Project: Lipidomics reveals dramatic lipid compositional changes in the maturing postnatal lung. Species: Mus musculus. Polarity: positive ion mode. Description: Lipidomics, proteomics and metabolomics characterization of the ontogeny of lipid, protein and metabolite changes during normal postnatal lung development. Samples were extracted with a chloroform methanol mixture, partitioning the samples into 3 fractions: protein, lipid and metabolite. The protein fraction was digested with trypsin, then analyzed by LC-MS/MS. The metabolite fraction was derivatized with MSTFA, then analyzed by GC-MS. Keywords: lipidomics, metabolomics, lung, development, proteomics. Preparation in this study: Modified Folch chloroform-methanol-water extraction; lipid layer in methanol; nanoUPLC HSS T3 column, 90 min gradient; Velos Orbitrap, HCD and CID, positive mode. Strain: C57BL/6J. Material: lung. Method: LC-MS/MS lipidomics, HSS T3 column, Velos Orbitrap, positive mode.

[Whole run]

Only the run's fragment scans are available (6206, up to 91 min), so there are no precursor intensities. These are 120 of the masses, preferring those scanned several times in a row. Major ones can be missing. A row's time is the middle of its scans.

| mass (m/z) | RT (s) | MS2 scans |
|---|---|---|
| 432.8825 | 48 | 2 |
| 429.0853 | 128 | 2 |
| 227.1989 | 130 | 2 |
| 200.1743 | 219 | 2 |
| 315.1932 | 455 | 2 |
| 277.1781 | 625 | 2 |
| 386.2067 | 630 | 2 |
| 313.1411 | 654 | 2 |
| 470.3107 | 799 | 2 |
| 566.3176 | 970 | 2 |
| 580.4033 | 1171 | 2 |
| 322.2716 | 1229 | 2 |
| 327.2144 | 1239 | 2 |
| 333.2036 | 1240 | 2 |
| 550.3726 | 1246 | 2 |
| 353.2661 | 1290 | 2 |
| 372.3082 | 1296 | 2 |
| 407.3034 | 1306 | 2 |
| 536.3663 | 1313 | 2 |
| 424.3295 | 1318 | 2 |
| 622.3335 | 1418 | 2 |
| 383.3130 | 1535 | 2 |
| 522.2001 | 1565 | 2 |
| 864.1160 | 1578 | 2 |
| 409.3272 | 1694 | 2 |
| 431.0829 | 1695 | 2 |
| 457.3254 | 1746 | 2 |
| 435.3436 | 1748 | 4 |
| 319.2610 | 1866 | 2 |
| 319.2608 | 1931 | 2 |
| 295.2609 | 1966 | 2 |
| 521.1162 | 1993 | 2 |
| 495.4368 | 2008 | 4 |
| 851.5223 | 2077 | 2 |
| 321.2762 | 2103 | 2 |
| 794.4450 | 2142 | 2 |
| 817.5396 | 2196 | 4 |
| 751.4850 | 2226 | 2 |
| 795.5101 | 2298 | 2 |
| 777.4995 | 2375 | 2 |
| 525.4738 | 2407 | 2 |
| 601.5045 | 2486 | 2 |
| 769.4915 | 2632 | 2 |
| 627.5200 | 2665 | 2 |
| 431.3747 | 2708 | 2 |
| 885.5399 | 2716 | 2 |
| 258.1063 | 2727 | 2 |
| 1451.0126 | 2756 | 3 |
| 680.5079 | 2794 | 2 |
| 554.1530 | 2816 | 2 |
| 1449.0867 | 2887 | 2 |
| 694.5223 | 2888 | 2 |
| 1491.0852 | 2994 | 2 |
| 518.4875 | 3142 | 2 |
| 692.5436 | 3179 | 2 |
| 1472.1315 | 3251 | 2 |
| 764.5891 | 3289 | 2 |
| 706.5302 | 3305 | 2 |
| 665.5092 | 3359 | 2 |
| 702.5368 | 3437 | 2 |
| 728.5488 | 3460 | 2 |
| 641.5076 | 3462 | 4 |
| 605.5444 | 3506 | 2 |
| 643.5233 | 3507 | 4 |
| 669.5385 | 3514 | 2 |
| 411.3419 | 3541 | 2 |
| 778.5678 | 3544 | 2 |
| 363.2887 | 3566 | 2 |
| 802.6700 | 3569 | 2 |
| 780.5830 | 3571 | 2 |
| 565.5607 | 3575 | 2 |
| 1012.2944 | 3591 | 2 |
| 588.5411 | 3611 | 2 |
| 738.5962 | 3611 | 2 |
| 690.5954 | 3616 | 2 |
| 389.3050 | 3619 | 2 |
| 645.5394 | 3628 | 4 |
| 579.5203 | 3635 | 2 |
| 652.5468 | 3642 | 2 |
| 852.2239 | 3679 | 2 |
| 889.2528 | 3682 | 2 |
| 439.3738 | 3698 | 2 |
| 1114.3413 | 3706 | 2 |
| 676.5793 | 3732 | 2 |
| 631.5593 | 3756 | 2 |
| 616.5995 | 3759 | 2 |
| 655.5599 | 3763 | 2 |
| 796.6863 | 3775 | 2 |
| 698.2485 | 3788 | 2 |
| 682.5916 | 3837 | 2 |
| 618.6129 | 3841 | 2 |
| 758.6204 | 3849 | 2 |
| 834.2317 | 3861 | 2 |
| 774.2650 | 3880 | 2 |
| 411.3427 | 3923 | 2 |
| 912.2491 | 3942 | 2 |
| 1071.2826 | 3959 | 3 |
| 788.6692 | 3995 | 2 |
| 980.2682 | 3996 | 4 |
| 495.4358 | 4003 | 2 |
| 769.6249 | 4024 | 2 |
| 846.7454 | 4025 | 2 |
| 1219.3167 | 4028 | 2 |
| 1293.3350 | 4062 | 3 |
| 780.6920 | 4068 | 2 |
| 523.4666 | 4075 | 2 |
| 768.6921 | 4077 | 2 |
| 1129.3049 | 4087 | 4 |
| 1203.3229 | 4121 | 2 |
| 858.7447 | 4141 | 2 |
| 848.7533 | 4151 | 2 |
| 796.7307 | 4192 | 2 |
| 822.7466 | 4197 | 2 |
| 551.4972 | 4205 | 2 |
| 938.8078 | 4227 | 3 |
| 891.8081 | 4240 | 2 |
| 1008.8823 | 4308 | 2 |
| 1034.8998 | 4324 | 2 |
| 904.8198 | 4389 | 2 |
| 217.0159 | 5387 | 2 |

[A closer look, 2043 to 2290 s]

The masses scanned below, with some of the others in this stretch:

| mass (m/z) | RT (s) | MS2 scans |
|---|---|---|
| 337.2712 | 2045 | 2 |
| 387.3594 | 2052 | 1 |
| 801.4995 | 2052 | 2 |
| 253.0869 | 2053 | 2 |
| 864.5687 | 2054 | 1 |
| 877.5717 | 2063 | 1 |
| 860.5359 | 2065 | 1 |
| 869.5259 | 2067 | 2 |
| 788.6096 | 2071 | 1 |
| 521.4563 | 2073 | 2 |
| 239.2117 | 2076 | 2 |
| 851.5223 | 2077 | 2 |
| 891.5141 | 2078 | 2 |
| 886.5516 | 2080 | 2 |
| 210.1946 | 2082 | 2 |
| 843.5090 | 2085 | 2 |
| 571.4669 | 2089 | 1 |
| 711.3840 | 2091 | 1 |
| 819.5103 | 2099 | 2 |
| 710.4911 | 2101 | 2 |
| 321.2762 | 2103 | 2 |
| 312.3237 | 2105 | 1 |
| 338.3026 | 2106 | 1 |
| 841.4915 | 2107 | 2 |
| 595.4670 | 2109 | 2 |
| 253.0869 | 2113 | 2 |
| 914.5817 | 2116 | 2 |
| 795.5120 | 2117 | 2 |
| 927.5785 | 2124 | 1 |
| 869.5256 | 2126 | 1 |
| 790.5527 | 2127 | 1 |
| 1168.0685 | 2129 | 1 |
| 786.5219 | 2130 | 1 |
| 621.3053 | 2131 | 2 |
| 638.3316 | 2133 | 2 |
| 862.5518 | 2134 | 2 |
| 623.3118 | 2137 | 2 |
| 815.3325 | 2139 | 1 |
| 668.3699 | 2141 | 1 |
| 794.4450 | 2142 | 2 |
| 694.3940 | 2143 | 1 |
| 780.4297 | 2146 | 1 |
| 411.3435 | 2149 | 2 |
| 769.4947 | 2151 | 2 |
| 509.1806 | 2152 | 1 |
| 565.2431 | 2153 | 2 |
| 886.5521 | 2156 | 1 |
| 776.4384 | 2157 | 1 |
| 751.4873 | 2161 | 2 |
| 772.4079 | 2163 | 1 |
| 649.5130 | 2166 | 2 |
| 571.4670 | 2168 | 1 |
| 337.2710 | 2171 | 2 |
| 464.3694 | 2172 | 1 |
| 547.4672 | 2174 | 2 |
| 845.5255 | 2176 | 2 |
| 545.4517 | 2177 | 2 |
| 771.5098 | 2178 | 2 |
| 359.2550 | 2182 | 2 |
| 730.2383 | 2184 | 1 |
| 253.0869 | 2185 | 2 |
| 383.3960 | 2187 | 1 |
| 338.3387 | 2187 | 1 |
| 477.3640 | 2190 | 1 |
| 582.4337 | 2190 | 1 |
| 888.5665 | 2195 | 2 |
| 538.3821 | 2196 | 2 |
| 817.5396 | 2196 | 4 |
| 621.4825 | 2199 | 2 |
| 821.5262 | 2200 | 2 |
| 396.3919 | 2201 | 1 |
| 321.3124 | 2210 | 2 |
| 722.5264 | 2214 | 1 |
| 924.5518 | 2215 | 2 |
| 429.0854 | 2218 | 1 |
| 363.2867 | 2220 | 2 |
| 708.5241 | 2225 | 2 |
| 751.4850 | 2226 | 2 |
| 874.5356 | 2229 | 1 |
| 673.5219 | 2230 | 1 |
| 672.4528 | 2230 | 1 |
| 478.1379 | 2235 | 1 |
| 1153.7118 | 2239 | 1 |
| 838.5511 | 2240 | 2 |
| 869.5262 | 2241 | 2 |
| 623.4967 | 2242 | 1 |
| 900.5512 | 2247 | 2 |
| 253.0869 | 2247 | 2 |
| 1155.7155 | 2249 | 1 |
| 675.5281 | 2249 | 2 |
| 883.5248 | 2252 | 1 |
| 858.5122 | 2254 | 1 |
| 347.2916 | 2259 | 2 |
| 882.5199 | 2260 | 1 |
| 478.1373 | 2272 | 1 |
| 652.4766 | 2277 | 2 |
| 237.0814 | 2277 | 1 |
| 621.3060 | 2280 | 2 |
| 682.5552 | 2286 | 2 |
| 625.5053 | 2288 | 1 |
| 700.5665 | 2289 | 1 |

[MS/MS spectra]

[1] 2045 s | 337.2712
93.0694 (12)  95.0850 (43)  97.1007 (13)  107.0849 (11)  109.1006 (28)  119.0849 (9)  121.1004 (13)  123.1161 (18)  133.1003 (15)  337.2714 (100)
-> Probably MG 18:2, C21H38O4, as [M+H-H2O]+.
Annotated peaks:
- 93.0694 C7H9+
- 95.0850 C7H11+
- 97.1007 C7H13+
- 107.0849 C8H11+
- 109.1006 C8H13+
- 119.0849 C9H11+
- 121.1004 C9H13+
- 123.1161 C9H15+
- 133.1003 C10H13+
- 337.2714 C21H37O3+ precursor

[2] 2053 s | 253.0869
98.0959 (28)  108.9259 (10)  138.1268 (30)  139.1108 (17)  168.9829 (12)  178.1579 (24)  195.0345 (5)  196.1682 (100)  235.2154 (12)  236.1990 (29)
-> Unknown.

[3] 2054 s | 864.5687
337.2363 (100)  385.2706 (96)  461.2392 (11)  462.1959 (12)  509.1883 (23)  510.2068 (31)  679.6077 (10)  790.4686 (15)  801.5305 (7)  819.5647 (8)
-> Best ion formula, uncertain: C48H83NO10P+.
Annotated peaks:
- 337.2363 C20H33O4+
- 509.1883 C25H34O9P+

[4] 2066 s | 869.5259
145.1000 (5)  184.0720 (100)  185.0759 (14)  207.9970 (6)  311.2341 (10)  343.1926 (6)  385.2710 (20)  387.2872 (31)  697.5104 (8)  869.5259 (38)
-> Low-mass fragments fit 145.1000 C11H13+.

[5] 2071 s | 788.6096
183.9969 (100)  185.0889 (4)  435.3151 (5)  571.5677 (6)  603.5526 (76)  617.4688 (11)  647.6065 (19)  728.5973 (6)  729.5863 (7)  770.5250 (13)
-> Best ion formula, uncertain: C44H87NO8P+. Much of the strong signal is not assigned to this ion.

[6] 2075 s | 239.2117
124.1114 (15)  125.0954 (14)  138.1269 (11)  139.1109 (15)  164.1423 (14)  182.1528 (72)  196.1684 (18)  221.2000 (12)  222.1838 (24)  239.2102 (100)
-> Ion C14H27N2O+, likely [M+H]+ of C14H26N2O; structure open.
Annotated peaks:
- 124.1114 C8H14N+
- 125.0954 C8H13O+
- 138.1269 C9H16N+
- 139.1109 C9H15O+
- 164.1423 C11H18N+ (C3H9NO lost)
- 182.1528 C11H20NO+ (C3H7N lost)
- 196.1684 C12H22NO+ (C2H5N lost)
- 221.2000 C14H25N2+ (H2O lost)
- 222.1838 C14H24NO+ (NH3 lost)
- 239.2102 C14H27N2O+ precursor

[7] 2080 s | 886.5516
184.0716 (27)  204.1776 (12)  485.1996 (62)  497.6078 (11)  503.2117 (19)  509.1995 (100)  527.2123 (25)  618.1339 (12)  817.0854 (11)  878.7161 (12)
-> Best ion formula, uncertain: C50H81NO10P+. Another ion of the same compound would help confirm this.

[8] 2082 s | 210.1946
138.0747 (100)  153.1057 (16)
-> Composition C12H24N3+; not identified further. A better scan would help confirm this. Much of the strong signal is not assigned to this ion.

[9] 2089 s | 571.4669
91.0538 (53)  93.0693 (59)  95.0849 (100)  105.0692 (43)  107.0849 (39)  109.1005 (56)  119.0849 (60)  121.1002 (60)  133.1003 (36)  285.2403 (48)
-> Best ion formula, uncertain: C37H63O4+.
Annotated peaks:
- 91.0538 C7H7+
- 93.0693 C7H9+
- 95.0849 C7H11+
- 105.0692 C8H9+
- 107.0849 C8H11+
- 109.1005 C8H13+
- 119.0849 C9H11+
- 121.1002 C9H13+
- 133.1003 C10H13+
- 285.2403 C17H33O3+

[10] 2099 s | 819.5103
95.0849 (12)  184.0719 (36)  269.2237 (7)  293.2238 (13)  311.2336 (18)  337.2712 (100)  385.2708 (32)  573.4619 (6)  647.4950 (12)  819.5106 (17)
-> Low-mass fragments fit 95.0849 C7H11+.

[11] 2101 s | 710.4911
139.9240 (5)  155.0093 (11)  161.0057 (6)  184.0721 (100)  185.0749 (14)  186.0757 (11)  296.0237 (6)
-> Best ion formula, uncertain: C36H73NO10P+. Likely class: Glycerophospholipids.
Chance of each structure for C36H72NO10P [M+H]+:
- CCCCCCCCCCCCCCCCCC(=O)OCC(COOP(=O)(O[O-])OCC[N+](C)(C)C)OC(=O)CCCCCCCCC: 11%
- none of these: 89%
Annotated peaks:
- 155.0093 C3H8O5P+
- 184.0721 C5H15NO4P+

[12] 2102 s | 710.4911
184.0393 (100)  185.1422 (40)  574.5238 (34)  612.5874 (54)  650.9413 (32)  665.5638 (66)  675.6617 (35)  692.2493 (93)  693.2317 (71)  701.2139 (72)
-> Best ion formula, uncertain: C36H73NO10P+. A better scan would help confirm this. Much of the strong signal is not assigned to this ion.

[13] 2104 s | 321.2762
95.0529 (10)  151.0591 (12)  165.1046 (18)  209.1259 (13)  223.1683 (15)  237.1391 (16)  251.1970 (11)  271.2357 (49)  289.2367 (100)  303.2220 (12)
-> Composition C21H37O2+; not identified further. A better scan would help confirm this. Much of the strong signal is not assigned to this ion.

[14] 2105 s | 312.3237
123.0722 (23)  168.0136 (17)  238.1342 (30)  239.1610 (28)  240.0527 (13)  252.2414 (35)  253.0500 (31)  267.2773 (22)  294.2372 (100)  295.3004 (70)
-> Best ion formula, uncertain: C20H42NO+.

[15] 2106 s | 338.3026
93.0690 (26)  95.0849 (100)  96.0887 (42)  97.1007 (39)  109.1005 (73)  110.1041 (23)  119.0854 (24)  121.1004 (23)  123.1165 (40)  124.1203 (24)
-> Composition C21H40NO2+; not identified further.
Annotated peaks:
- 93.0690 C7H9+
- 95.0849 C7H11+
- 97.1007 C7H13+
- 109.1005 C8H13+
- 119.0854 C9H11+
- 121.1004 C9H13+
- 123.1165 C9H15+

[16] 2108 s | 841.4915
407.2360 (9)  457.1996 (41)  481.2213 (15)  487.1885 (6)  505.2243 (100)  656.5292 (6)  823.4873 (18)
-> Best ion formula, uncertain: C46H75NaO10P+. A better scan would help confirm this.

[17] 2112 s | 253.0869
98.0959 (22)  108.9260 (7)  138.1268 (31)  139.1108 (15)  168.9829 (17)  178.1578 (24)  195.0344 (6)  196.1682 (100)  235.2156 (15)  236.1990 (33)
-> No confident match or formula.

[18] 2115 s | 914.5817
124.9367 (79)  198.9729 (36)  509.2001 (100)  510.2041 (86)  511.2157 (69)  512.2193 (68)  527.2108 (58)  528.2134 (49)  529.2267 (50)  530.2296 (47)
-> Unassigned.

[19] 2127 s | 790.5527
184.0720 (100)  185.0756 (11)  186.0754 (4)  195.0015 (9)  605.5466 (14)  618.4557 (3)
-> Ion C42H81NO10P+, likely [M+H]+ of C42H80NO10P; structure open. Likely class: Glycerophospholipids.
Annotated peaks:
- 184.0720 C5H15NO4P+
- 605.5466 C39H73O4+

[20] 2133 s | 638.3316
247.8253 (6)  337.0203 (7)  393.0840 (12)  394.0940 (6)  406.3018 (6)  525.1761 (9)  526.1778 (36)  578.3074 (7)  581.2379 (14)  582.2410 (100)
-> Composition C33H54NO7P2+; not identified further. Another ion of the same compound would help confirm this. Much of the strong signal is not assigned to this ion.

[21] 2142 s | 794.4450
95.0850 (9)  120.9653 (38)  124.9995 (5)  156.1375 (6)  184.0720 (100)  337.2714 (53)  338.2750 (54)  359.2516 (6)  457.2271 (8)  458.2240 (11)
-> Low-mass fragments fit 156.1375 C9H18NO+, 95.0850 C7H11+.

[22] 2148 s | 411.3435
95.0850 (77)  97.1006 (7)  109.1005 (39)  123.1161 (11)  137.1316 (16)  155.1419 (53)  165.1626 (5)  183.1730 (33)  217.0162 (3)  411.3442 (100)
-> Best ion formula, uncertain: C25H47O4+.
Annotated peaks:
- 95.0850 C7H11+
- 97.1006 C7H13+
- 109.1005 C8H13+
- 123.1161 C9H15+
- 137.1316 C10H17+
- 155.1419 C10H19O+
- 165.1626 C12H21+
- 183.1730 C12H23O+
- 411.3442 C25H47O4+ precursor

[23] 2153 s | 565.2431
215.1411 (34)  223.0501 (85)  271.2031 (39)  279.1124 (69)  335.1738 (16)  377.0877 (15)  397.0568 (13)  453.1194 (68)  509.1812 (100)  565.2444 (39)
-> Best ion formula, uncertain: C29H43O7P2+.
Annotated peaks:
- 215.1411 C15H19O+
- 223.0501 C11H12O3P+
- 271.2031 C19H27O+
- 279.1124 C15H20O3P+
- 377.0877 C15H23O7P2+
- 397.0568 C17H19O7P2+
- 453.1194 C21H27O7P2+
- 509.1812 C25H35O7P2+ (C4H8 lost)
- 565.2444 C29H43O7P2+ precursor

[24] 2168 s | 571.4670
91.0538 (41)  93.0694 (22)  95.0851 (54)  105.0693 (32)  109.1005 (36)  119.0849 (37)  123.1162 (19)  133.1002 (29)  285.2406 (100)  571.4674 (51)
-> Best ion formula, uncertain: C37H63O4+.
Annotated peaks:
- 91.0538 C7H7+
- 93.0694 C7H9+
- 95.0851 C7H11+
- 105.0693 C8H9+
- 109.1005 C8H13+
- 119.0849 C9H11+
- 123.1162 C9H15+
- 133.1002 C10H13+
- 285.2406 C17H33O3+
- 571.4674 C37H63O4+ precursor

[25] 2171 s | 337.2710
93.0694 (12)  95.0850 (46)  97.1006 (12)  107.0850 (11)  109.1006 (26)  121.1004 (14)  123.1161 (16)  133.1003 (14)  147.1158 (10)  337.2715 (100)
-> Probably MG 18:2, C21H38O4, as [M+H-H2O]+.
Annotated peaks:
- 93.0694 C7H9+
- 95.0850 C7H11+
- 97.1006 C7H13+
- 107.0850 C8H11+
- 109.1006 C8H13+
- 121.1004 C9H13+
- 123.1161 C9H15+
- 133.1003 C10H13+
- 147.1158 C11H15+
- 337.2715 C21H37O3+ precursor

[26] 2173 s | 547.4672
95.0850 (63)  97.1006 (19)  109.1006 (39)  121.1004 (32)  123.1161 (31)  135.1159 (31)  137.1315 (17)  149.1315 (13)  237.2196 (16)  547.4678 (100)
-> Composition C35H63O4+; not identified further. Likely class: Glycerolipids.
Annotated peaks:
- 95.0850 C7H11+
- 97.1006 C7H13+
- 109.1006 C8H13+
- 121.1004 C9H13+
- 123.1161 C9H15+
- 135.1159 C10H15+
- 137.1315 C10H17+
- 149.1315 C11H17+
- 237.2196 C16H29O+
- 547.4678 C35H63O4+ precursor

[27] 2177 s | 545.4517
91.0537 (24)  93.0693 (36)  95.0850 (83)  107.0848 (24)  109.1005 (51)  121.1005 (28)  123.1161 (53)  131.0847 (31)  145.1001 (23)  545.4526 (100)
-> Ion C35H61O4+, likely [M+H-H2O]+ of C35H62O5; structure open. Likely class: Glycerolipids.
Annotated peaks:
- 91.0537 C7H7+
- 93.0693 C7H9+
- 95.0850 C7H11+
- 107.0848 C8H11+
- 109.1005 C8H13+
- 121.1005 C9H13+
- 123.1161 C9H15+
- 131.0847 C10H11+
- 145.1001 C11H13+
- 545.4526 C35H61O4+ precursor

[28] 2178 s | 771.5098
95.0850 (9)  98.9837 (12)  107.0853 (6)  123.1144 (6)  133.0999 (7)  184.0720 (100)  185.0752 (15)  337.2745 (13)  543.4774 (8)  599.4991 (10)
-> Low-mass fragments fit 133.0999 C10H13+, 107.0853 C8H11+, 95.0850 C7H11+.

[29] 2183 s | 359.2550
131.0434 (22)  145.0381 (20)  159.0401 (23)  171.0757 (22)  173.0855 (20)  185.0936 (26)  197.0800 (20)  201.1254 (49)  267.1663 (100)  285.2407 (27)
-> Best ion formula, uncertain: C23H35O3+. Much of the strong signal is not assigned to this ion.

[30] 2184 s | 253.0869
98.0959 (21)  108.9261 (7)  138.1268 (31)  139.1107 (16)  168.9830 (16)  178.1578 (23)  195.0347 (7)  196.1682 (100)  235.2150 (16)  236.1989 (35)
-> Unknown.

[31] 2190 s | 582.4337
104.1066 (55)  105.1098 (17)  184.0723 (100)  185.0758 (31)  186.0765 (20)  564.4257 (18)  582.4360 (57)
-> Mass differences fit H2O to 564.4257. Low-mass fragments fit 104.1066 C5H14NO+. Commonly read as 104.1066 (choline), though other structures fit.

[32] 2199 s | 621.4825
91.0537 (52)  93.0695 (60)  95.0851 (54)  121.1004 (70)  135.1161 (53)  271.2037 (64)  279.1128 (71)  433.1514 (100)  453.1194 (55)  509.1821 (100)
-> Low-mass fragments fit 135.1161 C10H15+, 121.1004 C9H13+, 95.0851 C7H11+, 93.0695 C7H9+, 91.0537 C7H7+. Commonly read as 91.0537 (benzyl or tropylium), though other structures fit.

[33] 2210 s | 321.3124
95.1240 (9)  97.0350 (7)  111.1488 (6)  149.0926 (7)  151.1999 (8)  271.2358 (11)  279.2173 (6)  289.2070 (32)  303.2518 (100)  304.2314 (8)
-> Composition C22H41O+; not identified further. A better scan would help confirm this. Much of the strong signal is not assigned to this ion.

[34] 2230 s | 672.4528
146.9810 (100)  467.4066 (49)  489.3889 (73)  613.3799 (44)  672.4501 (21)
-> [M+Na]+ of PC 26:0, C34H68NO8P.
Annotated peaks:
- 146.9810 C2H5NaO4P+
- 613.3799 C31H59NaO8P+ (C3H9N lost)
- 672.4501 C34H68NNaO8P+ precursor

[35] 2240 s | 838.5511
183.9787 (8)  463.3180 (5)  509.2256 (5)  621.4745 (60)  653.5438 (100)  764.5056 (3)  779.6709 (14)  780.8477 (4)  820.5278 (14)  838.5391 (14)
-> PS 40:5, C46H80NO10P, [M+H]+; phosphatidylserine by its class-specific fragments.
Annotated peaks:
- 509.2256 C26H38O8P+

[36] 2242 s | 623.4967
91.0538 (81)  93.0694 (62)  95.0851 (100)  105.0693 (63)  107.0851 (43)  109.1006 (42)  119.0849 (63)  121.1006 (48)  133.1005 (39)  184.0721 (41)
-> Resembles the [M+H-H2O]+ spectrum of DG 36:6 (m/z 595.4721); the precursor differs by +C2H4. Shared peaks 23, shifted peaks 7. That gives C41H67O4+. Reads as C2H4 more (chain two carbons longer, or two methyls). Treat the relationship as a lead only.
Annotated peaks:
- 91.0538 C7H7+
- 93.0694 C7H9+
- 95.0851 C7H11+
- 105.0693 C8H9+
- 107.0851 C8H11+
- 109.1006 C8H13+
- 119.0849 C9H11+
- 121.1006 C9H13+
- 133.1005 C10H13+

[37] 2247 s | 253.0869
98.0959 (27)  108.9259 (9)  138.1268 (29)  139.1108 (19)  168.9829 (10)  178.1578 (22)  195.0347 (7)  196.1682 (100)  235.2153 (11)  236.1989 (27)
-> No annotation.

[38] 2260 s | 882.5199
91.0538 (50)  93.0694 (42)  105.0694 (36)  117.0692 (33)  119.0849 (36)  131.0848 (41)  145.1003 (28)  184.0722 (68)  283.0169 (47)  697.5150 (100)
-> phosphatidylserine; PS 44:11; C50H76NO10P; [M+H]+.
Annotated peaks:
- 91.0538 C7H7+
- 93.0694 C7H9+
- 105.0694 C8H9+
- 117.0692 C9H9+
- 119.0849 C9H11+
- 131.0848 C10H11+
- 145.1003 C11H13+

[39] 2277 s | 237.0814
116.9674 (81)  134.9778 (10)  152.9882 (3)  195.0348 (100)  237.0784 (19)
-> Likely inorganic or metal-containing ion.

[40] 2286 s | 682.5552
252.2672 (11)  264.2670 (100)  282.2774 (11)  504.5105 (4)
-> Ion C40H76NO7+, likely [M+H-H2O]+ of C40H77NO8; structure open. Likely class: Sphingolipids.
Annotated peaks:
- 252.2672 C17H34N+
- 264.2670 C18H34N+
- 282.2774 C18H36NO+

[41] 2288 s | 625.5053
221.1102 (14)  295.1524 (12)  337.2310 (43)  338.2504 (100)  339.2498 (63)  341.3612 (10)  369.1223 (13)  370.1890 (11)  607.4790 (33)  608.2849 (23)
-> Best ion formula, uncertain: C41H67O4+. The selected precursor is its M+2 isotope peak.

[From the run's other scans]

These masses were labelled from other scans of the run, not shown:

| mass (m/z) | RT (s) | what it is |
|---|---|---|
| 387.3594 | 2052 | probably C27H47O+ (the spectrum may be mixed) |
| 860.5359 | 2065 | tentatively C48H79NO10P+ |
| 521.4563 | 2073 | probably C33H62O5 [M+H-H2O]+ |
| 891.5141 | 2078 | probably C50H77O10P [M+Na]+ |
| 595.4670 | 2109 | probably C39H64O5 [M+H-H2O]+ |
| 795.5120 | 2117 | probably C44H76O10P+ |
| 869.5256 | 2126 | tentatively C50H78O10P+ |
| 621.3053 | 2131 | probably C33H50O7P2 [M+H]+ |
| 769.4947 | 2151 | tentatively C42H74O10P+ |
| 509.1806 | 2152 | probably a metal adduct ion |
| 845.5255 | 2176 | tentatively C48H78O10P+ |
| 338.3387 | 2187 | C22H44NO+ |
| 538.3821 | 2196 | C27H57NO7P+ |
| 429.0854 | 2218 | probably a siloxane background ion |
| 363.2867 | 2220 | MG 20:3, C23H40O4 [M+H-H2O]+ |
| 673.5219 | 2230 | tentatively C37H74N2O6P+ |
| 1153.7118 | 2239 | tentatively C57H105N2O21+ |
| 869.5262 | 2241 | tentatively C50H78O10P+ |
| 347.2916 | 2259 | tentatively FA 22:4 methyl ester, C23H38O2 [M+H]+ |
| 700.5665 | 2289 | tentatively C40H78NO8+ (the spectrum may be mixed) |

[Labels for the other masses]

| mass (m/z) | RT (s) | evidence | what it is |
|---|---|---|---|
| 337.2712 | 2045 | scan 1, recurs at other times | likely MG 18:2, C21H38O4 [M+H-H2O]+ (perhaps background, or a peak's tail) |
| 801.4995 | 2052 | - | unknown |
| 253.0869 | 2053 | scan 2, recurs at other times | unknown (perhaps background, or a peak's tail) |
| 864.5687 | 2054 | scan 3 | tentatively C48H83NO10P+ |
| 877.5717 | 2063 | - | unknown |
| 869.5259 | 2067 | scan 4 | unknown |
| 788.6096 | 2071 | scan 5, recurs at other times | tentatively C44H87NO8P+ (the spectrum may be mixed) (perhaps background, or a peak's tail) |
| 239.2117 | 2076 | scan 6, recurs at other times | probably C14H26N2O [M+H]+ (perhaps background, or a peak's tail) |
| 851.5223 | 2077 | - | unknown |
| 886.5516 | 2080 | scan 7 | tentatively C50H81NO10P+ |
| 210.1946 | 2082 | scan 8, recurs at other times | probably C12H24N3+ (the spectrum may be mixed) (perhaps background, or a peak's tail) |
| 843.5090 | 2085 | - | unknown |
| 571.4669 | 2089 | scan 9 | tentatively C37H63O4+ |
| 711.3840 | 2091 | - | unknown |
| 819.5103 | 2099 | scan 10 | unknown |
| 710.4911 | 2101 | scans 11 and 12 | tentatively C36H73NO10P+ |
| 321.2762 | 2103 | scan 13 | probably C21H37O2+ (the spectrum may be mixed) |
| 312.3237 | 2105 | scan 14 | tentatively C20H42NO+ |
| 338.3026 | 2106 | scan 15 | C21H40NO2+ |
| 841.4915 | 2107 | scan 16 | tentatively C46H75NaO10P+ |
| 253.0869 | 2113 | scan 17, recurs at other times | unknown (perhaps background, or a peak's tail) |
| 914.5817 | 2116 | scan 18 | unknown |
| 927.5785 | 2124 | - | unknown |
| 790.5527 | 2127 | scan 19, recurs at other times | probably C42H80NO10P [M+H]+ (perhaps background, or a peak's tail) |
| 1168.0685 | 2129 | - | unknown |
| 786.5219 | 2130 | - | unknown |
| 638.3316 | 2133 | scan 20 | probably C33H54NO7P2+ (the spectrum may be mixed) |
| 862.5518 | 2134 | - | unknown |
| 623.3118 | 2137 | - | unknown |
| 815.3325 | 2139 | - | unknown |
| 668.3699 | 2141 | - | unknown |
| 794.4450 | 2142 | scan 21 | unknown |
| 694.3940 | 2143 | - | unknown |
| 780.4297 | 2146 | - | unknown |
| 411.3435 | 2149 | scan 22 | tentatively C25H47O4+ |
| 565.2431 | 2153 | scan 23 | tentatively C29H43O7P2+ |
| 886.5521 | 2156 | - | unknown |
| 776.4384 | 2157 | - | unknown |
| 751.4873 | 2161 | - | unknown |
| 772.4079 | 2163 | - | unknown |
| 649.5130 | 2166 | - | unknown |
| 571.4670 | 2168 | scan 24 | tentatively C37H63O4+ |
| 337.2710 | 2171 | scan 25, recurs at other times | likely MG 18:2, C21H38O4 [M+H-H2O]+ (perhaps background, or a peak's tail) |
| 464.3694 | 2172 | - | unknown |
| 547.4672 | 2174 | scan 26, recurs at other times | C35H63O4+ (perhaps background, or a peak's tail) |
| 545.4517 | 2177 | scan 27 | probably C35H62O5 [M+H-H2O]+ |
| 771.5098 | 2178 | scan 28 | unknown |
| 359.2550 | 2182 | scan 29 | tentatively C23H35O3+ (the spectrum may be mixed) |
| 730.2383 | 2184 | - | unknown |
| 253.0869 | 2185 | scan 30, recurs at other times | unknown (perhaps background, or a peak's tail) |
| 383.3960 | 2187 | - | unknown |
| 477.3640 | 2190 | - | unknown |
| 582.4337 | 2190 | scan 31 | unknown |
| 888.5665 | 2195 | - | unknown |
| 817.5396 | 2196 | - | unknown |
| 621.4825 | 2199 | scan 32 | unknown |
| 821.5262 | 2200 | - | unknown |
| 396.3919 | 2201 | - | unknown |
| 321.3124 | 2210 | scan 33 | probably C22H41O+ (the spectrum may be mixed) |
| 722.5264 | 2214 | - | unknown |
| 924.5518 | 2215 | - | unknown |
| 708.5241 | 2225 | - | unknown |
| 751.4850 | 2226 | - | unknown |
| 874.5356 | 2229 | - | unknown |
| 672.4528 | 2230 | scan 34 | PC 26:0, C34H68NO8P [M+Na]+ |
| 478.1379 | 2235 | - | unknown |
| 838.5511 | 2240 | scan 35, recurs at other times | PS 40:5, C46H80NO10P [M+H]+ (perhaps background, or a peak's tail) |
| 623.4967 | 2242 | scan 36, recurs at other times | C41H67O4+ (perhaps background, or a peak's tail) |
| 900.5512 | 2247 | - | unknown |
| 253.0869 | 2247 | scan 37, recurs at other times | unknown (perhaps background, or a peak's tail) |
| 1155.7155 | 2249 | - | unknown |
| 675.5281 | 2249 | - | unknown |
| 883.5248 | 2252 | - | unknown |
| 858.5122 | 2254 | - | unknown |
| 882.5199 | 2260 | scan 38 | PS 44:11, C50H76NO10P [M+H]+ |
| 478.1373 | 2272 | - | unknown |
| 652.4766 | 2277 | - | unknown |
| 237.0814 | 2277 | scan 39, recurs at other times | probably an inorganic or metal-containing ion (perhaps background, or a peak's tail) |
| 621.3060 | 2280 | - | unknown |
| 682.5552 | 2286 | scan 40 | probably C40H77NO8 [M+H-H2O]+ |
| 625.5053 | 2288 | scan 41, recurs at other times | perhaps an isotope peak of C41H67O4+ (perhaps background, or a peak's tail) |